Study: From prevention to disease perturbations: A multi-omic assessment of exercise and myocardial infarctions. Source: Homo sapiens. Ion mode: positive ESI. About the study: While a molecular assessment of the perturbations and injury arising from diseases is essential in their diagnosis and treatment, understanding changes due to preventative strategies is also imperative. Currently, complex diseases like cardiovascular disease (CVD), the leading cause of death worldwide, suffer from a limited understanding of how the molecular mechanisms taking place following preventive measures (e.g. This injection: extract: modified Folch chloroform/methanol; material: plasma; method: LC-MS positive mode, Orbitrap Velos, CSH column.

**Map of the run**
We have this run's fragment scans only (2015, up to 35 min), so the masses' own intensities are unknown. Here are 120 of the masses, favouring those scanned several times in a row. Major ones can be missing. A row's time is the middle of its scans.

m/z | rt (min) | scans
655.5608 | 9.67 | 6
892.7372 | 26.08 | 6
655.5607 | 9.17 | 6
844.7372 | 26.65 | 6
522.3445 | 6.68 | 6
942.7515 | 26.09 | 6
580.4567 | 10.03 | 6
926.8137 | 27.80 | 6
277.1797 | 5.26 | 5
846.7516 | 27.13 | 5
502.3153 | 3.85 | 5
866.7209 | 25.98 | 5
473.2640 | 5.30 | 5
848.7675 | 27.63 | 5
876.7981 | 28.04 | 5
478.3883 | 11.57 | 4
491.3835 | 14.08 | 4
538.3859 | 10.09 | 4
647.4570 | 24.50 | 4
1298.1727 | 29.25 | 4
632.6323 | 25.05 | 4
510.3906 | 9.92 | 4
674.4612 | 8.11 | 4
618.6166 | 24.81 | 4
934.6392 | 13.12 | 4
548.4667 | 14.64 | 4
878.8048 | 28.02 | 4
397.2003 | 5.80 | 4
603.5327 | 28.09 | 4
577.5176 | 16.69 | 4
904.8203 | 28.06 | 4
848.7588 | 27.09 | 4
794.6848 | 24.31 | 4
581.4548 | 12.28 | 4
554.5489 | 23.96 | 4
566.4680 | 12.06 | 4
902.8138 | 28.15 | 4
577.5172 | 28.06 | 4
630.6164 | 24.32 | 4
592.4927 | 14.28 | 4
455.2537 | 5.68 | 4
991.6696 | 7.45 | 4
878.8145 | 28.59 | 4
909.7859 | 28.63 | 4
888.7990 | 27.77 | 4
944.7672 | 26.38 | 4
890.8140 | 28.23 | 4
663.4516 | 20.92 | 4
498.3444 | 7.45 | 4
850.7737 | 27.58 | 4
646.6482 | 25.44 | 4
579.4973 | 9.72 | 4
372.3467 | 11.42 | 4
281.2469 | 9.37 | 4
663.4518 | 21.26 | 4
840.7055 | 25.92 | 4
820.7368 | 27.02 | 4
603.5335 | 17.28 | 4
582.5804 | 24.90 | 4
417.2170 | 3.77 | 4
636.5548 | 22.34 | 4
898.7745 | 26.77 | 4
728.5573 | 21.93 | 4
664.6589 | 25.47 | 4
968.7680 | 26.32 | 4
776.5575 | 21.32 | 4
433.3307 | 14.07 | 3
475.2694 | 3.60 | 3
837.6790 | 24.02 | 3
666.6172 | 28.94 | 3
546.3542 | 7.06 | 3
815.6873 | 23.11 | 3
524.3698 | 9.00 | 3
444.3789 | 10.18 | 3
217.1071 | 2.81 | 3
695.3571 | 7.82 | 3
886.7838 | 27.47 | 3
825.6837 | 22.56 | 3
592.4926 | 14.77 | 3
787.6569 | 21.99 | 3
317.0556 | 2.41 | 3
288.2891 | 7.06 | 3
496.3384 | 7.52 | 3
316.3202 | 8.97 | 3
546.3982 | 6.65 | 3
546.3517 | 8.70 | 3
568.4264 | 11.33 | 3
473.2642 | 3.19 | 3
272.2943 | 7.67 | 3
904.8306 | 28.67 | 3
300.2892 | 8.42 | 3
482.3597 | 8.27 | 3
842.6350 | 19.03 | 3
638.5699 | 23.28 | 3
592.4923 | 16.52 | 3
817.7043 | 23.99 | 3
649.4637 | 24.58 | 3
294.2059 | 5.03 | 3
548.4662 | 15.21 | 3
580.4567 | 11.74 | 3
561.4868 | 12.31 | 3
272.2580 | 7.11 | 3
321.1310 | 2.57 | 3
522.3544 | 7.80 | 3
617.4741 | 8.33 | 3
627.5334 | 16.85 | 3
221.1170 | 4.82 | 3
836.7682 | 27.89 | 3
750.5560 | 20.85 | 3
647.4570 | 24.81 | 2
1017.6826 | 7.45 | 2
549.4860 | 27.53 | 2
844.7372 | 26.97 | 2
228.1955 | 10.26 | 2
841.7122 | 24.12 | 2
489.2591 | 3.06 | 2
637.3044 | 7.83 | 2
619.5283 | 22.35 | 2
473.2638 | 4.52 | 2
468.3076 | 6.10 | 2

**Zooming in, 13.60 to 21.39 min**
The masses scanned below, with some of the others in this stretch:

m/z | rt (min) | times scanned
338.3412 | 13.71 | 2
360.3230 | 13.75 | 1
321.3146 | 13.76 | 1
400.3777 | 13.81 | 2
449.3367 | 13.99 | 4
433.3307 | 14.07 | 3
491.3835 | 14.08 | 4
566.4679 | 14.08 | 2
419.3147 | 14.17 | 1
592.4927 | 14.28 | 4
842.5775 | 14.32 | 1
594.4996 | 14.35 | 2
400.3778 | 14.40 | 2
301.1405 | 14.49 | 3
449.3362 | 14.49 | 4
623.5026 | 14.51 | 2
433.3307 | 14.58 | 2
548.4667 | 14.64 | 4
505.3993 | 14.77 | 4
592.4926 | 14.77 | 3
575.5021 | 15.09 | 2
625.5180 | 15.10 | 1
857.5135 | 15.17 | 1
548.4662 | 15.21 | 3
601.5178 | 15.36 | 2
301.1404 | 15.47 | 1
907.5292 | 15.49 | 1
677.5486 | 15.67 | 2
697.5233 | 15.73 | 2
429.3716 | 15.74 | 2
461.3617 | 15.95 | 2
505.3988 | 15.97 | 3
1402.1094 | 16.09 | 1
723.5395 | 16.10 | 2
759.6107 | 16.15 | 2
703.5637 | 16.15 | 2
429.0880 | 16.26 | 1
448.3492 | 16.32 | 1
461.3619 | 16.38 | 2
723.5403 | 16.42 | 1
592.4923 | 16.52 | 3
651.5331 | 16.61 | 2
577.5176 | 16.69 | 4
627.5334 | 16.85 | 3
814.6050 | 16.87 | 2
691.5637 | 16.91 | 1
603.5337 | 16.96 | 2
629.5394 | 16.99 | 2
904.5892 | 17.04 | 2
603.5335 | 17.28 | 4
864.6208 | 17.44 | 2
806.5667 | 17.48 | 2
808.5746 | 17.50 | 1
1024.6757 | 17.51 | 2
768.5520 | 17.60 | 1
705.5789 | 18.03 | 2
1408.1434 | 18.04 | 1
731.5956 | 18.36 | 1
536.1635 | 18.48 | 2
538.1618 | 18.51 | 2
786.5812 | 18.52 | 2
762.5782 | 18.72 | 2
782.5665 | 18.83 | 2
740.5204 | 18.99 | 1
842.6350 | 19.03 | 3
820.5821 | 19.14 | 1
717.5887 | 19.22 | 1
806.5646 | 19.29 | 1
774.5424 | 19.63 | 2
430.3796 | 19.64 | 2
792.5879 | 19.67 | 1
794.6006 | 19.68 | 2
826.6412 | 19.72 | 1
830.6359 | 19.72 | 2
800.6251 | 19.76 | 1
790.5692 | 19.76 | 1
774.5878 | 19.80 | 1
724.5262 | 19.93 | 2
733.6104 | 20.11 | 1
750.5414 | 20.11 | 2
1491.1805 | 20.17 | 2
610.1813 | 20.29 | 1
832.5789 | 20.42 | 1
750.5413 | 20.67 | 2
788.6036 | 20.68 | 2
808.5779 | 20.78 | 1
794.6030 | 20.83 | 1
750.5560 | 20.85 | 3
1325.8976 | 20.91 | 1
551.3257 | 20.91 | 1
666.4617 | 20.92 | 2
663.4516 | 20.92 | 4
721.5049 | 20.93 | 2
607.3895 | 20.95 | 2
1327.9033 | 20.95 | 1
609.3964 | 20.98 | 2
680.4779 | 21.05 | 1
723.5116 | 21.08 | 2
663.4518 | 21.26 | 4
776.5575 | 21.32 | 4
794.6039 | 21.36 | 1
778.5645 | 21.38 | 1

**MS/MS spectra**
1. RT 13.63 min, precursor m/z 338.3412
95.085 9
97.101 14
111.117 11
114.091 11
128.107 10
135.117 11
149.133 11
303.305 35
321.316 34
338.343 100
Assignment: C22H43NO, seen as [M+H]+: FA 22:1 amide.
Peak formulas, by exact mass:
- m/z 97.101 C7H13+
- m/z 111.117 C8H15+
- m/z 114.091 C6H12NO+
- m/z 128.107 C7H14NO+
- m/z 135.117 C10H15+
- m/z 149.133 C11H17+
- m/z 303.305 C22H39+
- m/z 321.316 C22H41O+
- m/z 338.343 C22H44NO+ (precursor)

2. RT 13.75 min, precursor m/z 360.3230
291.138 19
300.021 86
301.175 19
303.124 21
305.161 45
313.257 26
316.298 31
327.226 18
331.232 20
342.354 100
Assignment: Elutes with scan 1, and together they fit one molecule, C22H43NO, as [M+H]+ there and [M+Na]+ here. So this ion is probably C22H43NNaO+.

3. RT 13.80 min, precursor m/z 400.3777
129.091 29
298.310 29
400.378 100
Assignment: Best ion formula, uncertain: C24H50NO3+. (p = 0.74).
Peak formulas, by exact mass:
- m/z 129.091 C7H13O2+
- m/z 298.310 C19H40NO+
- m/z 400.378 C24H50NO3+ (precursor)

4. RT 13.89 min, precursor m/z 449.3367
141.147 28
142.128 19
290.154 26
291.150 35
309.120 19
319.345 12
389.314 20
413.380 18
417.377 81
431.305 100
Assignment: Best ion formula, uncertain: C26H45N2O4+. A better scan would help confirm this. Much of the strong signal is not assigned to this ion.

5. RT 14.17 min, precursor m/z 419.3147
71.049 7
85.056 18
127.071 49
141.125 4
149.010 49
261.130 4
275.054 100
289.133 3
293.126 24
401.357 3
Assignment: Ion formula C26H43O4+; adduct and structure open. A better scan would help confirm this. Much of the strong signal is not assigned to this ion.

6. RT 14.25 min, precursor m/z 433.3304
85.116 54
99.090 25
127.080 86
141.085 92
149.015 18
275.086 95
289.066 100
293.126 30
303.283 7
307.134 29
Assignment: Best ion formula, uncertain: C27H45O4+. A better scan would help confirm this. Much of the strong signal is not assigned to this ion.

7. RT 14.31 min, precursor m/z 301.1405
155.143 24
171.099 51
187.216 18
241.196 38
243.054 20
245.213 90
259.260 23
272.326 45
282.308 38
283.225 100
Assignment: Best ion formula, uncertain: C16H22NaO4+.

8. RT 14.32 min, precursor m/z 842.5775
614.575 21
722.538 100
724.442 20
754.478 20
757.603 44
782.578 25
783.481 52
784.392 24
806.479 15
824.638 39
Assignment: Best ion formula, uncertain: C50H76N5O6+. This ion alone may not settle the call.

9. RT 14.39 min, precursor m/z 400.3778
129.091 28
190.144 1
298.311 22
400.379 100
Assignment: Best ion formula, uncertain: C24H50NO3+. (p = 0.74).
Peak formulas, by exact mass:
- m/z 129.091 C7H13O2+
- m/z 298.311 C19H40NO+
- m/z 400.379 C24H50NO3+ (precursor)

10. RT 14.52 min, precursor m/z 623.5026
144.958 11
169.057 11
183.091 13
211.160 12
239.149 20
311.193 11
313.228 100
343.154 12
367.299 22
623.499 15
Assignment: Ion formula C41H67O4+; adduct and structure open. A better scan would help confirm this. Much of the strong signal is not assigned to this ion.

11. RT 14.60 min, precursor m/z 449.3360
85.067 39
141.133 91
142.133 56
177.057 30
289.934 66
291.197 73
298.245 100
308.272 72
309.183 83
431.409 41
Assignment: Best ion formula, uncertain: C26H45N2O4+. A better scan would help confirm this. Much of the strong signal is not assigned to this ion.

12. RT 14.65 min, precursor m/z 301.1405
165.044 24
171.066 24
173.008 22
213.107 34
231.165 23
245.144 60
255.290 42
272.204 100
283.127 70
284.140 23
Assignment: Best ion formula, uncertain: C16H22NaO4+. A better scan would help confirm this.

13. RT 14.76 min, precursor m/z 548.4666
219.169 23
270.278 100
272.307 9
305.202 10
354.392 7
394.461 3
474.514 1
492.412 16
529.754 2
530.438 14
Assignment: Candidate ion formulas, none certain: C34H62NO4+, score 0.12.

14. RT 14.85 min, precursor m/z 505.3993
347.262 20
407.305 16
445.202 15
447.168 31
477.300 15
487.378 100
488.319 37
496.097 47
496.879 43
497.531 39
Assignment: Best ion formula, uncertain: C30H53N2O4+. A better scan would help confirm this. Much of the strong signal is not assigned to this ion.

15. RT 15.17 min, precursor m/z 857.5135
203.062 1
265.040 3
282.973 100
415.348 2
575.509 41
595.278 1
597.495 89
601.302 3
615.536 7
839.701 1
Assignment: A weak lead: PI 34:2, C43H79O13P, [M+Na]+. A better scan would help confirm this. (p = 0.68).
Peak formulas, by exact mass:
- m/z 597.495 C34H71NaO4P+
- m/z 615.536 C40H71O4+

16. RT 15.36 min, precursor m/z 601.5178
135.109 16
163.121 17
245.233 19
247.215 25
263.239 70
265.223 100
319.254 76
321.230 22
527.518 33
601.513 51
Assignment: Precursor loses C2H2O3 to 527.518.

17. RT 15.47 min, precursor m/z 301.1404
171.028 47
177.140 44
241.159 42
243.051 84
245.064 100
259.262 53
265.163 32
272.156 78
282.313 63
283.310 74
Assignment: Best ion formula, uncertain: C16H22NaO4+. A better scan would help confirm this.

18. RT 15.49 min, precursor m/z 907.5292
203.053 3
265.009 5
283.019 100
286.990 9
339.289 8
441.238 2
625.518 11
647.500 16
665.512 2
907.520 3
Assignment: Likely formula C47H81O13P ([M+Na]+, ion C47H81NaO13P+). (p = 0.98).
Peak formulas, by exact mass:
- m/z 265.009 C6H11NaO8P+
- m/z 283.019 C6H13NaO9P+
- m/z 339.289 C21H39O3+
- m/z 907.520 C47H81NaO13P+ (precursor)

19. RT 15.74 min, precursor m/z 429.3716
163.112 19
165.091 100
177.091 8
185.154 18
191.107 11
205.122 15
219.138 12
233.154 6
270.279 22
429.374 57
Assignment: Ion formula C29H49O2+; adduct and structure open. (p = 0.93). Likely class: Prenol lipids.
Peak formulas, by exact mass:
- m/z 163.112 C11H15O+
- m/z 165.091 C10H13O2+
- m/z 177.091 C11H13O2+
- m/z 185.154 C11H21O2+
- m/z 191.107 C12H15O2+
- m/z 205.122 C13H17O2+
- m/z 219.138 C14H19O2+
- m/z 233.154 C15H21O2+
- m/z 429.374 C29H49O2+ (precursor)

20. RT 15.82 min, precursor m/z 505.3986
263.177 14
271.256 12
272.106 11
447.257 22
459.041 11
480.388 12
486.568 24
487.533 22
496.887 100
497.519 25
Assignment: Likely siloxane background ion. A better scan would help confirm this. (p = 0.93)

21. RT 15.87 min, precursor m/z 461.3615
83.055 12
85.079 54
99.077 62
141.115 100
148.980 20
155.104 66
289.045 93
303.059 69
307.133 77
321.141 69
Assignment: Ion formula C29H49O4+; adduct and structure open. A better scan would help confirm this. Much of the strong signal is not assigned to this ion.

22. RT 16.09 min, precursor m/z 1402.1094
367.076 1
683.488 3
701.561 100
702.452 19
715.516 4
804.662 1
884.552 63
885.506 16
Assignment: Ion formula C78H155N4O12P2+; adduct and structure open. This ion alone may not settle the call. Much of the strong signal is not assigned to this ion.

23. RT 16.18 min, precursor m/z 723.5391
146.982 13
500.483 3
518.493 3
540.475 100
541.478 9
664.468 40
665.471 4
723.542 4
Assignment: [M+Na]+ of SM 34:2;O2, C39H77N2O6P. (p = 0.97).
Peak formulas, by exact mass:
- m/z 146.982 C2H5NaO4P+
- m/z 664.468 C36H68NNaO6P+
- m/z 723.542 C39H77N2NaO6P+ (precursor)

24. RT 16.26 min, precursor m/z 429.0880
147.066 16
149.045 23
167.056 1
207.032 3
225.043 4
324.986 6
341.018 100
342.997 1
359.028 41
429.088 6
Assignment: Likely siloxane background ion. (p = 0.95)

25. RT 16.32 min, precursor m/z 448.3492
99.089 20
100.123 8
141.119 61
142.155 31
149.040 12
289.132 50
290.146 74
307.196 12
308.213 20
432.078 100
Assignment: Best ion formula, uncertain: C28H47O4+. The selected precursor is its M+1 isotope peak.

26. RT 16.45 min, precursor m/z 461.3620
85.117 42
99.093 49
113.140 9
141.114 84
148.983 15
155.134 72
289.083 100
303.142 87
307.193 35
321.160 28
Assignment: Ion formula C29H49O4+; adduct and structure open. A better scan would help confirm this. Much of the strong signal is not assigned to this ion.

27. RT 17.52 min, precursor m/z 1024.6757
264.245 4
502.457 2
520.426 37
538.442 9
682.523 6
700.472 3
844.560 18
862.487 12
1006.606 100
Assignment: Ion formula C52H98NO18+; adduct and structure open. A better scan would help confirm this. Much of the strong signal is not assigned to this ion.

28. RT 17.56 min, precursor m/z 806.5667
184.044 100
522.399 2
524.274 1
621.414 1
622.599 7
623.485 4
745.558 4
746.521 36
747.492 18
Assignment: Best ion formula, uncertain: C46H81NO8P+. A better scan would help confirm this.

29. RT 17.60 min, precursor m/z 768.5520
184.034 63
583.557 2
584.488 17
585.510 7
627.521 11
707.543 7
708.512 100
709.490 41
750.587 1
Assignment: Best ion formula, uncertain: C43H79NO8P+. A better scan would help confirm this.

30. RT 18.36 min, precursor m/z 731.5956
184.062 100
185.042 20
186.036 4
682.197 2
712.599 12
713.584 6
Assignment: A weak lead: SM 36:2;O2, C41H81N2O6P, [M+H]+. The selected precursor is its M+2 isotope peak. (p = 0.64)

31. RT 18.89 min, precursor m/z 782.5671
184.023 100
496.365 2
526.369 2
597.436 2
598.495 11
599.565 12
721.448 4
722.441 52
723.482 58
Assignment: Best ion formula, uncertain: C44H81NO8P+.

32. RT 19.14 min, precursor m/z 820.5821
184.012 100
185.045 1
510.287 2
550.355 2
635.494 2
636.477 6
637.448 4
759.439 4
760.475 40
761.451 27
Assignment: Best ion formula, uncertain: C47H83NO8P+. A better scan would help confirm this. (p = 0.78).
Peak formulas, by exact mass:
- m/z 636.477 C37H67NO5P+

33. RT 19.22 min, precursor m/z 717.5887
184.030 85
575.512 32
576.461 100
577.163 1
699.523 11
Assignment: Probably SM 35:1;O2, C40H81N2O6P, as [M+H]+. A better scan would help confirm this. (p = 0.77)

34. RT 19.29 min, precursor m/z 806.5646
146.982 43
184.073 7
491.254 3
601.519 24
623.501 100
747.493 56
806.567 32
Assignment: Probably PC 36:3, C44H82NO8P, as [M+Na]+. (p = 0.84).
Peak formulas, by exact mass:
- m/z 146.982 C2H5NaO4P+
- m/z 601.519 C39H69O4+
- m/z 747.493 C41H73NaO8P+
- m/z 806.567 C44H82NNaO8P+ (precursor)

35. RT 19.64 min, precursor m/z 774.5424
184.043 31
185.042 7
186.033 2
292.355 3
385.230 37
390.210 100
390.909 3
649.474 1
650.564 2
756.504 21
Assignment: Ion formula C45H77NO7P+; adduct and structure open. (p = 0.97) Likely class: Glycerophospholipids. A better scan would help confirm this.

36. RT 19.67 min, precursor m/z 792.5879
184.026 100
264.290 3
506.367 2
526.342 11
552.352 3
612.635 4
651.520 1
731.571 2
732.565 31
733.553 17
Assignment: Best ion formula, uncertain: C46H83NO7P+. Much of the strong signal is not assigned to this ion.

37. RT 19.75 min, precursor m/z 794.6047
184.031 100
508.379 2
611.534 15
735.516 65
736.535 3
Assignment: Best ion formula, uncertain: C46H85NO7P+. (p = 0.73)

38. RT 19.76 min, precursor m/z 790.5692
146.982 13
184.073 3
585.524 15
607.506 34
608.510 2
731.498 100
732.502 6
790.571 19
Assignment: Likely formula C44H82NO7P ([M+Na]+, ion C44H82NNaO7P+). (p = 0.77). Likely class: Glycerophospholipids.
Peak formulas, by exact mass:
- m/z 146.982 C2H5NaO4P+
- m/z 731.498 C41H73NaO7P+
- m/z 790.571 C44H82NNaO7P+ (precursor)

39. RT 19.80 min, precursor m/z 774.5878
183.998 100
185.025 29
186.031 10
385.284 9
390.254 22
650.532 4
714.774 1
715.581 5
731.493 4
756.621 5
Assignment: Best ion formula, uncertain: C46H80NO8+. A better scan would help confirm this. Much of the strong signal is not assigned to this ion.

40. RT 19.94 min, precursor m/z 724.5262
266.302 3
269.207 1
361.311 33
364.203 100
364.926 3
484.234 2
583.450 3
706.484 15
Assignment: Ion formula C41H75NO7P+; adduct and structure open. (p = 0.91). Likely class: Glycerophospholipids. A better scan would help confirm this.
Peak formulas, by exact mass:
- m/z 361.311 C24H41O2+
- m/z 364.203 C20H31NO3P+

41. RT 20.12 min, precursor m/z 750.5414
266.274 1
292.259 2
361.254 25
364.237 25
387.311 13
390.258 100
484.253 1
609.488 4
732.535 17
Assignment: Ion formula C43H77NO7P+; adduct and structure open. A better scan would help confirm this.

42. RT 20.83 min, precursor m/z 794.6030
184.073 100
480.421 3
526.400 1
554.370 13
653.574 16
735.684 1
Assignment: Level 3: PC O-38:5 | C46H84NO7P | [M+H]+.
Peak formulas, by exact mass:
- m/z 184.073 C5H15NO4P+

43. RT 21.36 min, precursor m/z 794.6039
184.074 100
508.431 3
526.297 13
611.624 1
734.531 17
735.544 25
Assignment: ether phosphatidylcholine; PC O-38:5; C46H84NO7P; [M+H]+.

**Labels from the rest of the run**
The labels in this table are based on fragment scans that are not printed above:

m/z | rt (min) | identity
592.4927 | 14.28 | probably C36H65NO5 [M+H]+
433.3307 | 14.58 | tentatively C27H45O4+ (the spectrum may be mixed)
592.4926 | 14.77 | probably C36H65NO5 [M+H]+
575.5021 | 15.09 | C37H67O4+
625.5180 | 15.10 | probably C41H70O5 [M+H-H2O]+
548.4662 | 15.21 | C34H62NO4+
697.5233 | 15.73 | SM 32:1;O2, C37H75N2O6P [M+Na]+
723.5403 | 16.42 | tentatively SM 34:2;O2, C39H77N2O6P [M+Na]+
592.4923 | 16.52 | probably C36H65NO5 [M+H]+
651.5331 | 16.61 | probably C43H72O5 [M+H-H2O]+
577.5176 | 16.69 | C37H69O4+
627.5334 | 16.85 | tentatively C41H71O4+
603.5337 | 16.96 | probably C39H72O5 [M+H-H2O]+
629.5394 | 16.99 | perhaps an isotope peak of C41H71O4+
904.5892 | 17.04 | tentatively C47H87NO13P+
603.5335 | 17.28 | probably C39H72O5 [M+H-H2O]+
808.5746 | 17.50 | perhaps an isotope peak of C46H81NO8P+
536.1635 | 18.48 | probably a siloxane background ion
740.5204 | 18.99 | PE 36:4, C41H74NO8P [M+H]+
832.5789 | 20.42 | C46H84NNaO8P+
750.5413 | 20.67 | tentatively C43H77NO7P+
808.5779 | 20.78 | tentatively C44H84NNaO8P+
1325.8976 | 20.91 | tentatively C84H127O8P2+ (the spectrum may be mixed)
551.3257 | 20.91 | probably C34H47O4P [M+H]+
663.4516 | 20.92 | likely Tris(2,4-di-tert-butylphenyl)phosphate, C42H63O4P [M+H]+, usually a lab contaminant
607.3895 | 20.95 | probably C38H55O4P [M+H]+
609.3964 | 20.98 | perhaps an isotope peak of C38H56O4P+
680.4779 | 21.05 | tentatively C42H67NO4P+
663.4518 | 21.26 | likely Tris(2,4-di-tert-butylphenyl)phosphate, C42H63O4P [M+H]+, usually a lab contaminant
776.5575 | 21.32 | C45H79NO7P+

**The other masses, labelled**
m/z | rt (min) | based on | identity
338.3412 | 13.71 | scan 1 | putatively FA 22:1 amide, C22H43NO [M+H]+, usually a lab contaminant
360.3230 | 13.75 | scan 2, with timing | probably [M+Na]+ of the molecule that gives 338.3412 (putatively FA 22:1 amide), usually a lab contaminant
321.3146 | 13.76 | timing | probably [M+H-NH3]+ of the molecule that gives 338.3412 (putatively FA 22:1 amide), usually a lab contaminant
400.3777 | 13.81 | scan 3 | tentatively C24H50NO3+
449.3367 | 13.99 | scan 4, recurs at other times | tentatively C26H45N2O4+ (the spectrum may be mixed) (perhaps background, or a peak's tail)
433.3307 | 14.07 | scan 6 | tentatively C27H45O4+ (the spectrum may be mixed)
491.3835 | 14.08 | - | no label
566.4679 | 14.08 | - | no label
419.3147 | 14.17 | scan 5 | probably C26H43O4+ (the spectrum may be mixed)
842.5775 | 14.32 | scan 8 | tentatively C50H76N5O6+
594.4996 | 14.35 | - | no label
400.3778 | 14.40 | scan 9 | tentatively C24H50NO3+
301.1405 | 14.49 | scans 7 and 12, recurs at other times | tentatively C16H22NaO4+ (perhaps background, or a peak's tail)
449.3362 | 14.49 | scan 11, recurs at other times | tentatively C26H45N2O4+ (the spectrum may be mixed) (perhaps background, or a peak's tail)
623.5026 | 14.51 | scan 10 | probably C41H67O4+ (the spectrum may be mixed)
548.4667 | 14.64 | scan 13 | no label
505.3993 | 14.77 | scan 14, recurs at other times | tentatively C30H53N2O4+ (the spectrum may be mixed) (perhaps background, or a peak's tail)
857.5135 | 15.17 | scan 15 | tentatively PI 34:2, C43H79O13P [M+Na]+
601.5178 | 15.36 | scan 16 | no label
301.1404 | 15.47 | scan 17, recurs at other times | tentatively C16H22NaO4+ (perhaps background, or a peak's tail)
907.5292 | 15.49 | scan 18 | probably C47H81O13P [M+Na]+
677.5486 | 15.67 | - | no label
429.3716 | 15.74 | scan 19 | C29H49O2+
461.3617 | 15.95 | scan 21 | probably C29H49O4+ (the spectrum may be mixed)
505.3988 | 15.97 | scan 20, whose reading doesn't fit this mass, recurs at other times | no label (perhaps background, or a peak's tail)
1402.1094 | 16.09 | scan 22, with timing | probably [2M+H]+ of the molecule that gives 723.5395 (SM 34:2;O2)
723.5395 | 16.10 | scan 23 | SM 34:2;O2, C39H77N2O6P [M+Na]+
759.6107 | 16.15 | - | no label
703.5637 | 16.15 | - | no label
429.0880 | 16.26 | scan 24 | probably a siloxane background ion
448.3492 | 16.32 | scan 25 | perhaps an isotope peak of C28H47O4+
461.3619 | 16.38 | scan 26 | probably C29H49O4+ (the spectrum may be mixed)
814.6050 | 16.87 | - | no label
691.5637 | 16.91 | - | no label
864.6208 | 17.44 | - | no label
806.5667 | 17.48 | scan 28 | tentatively C46H81NO8P+
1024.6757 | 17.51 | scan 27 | probably C52H98NO18+ (the spectrum may be mixed)
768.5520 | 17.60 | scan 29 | tentatively C43H79NO8P+
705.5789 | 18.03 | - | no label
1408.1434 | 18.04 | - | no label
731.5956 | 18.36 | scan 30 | perhaps an isotope peak of C41H82N2O6P+
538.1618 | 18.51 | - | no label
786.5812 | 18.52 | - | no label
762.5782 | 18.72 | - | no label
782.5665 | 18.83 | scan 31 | tentatively C44H81NO8P+
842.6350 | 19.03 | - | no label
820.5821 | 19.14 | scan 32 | tentatively C47H83NO8P+
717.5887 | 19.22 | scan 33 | likely SM 35:1;O2, C40H81N2O6P [M+H]+
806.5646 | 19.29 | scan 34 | likely PC 36:3, C44H82NO8P [M+Na]+
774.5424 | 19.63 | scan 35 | probably C45H77NO7P+
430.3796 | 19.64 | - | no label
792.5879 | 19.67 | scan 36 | tentatively C46H83NO7P+ (the spectrum may be mixed)
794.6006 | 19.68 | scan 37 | tentatively C46H85NO7P+
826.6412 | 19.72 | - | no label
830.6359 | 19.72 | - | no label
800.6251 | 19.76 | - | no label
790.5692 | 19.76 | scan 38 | probably C44H82NO7P [M+Na]+
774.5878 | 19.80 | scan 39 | tentatively C46H80NO8+ (the spectrum may be mixed)
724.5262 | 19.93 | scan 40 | probably C41H75NO7P+
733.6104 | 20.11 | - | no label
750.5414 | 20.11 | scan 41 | probably C43H77NO7P+
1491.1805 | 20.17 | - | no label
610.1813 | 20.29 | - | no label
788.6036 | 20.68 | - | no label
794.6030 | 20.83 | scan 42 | PC O-38:5, C46H84NO7P [M+H]+
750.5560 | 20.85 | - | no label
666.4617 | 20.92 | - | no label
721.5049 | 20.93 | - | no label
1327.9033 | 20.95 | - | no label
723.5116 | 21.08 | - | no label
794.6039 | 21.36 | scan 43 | PC O-38:5, C46H84NO7P [M+H]+
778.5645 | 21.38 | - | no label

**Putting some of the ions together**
- At 13.71 min, 3 masses probably come from one molecule, putatively FA 22:1 amide (C22H43NO), usually a lab contaminant: 338.3412 [M+H]+, 360.3230 [M+Na]+ and 321.3146 [M+H-NH3]+.
- At 16.10 min, 2 masses probably come from one molecule, SM 34:2;O2 (C39H77N2O6P): 723.5395 [M+Na]+ and 1402.1094 [2M+H]+.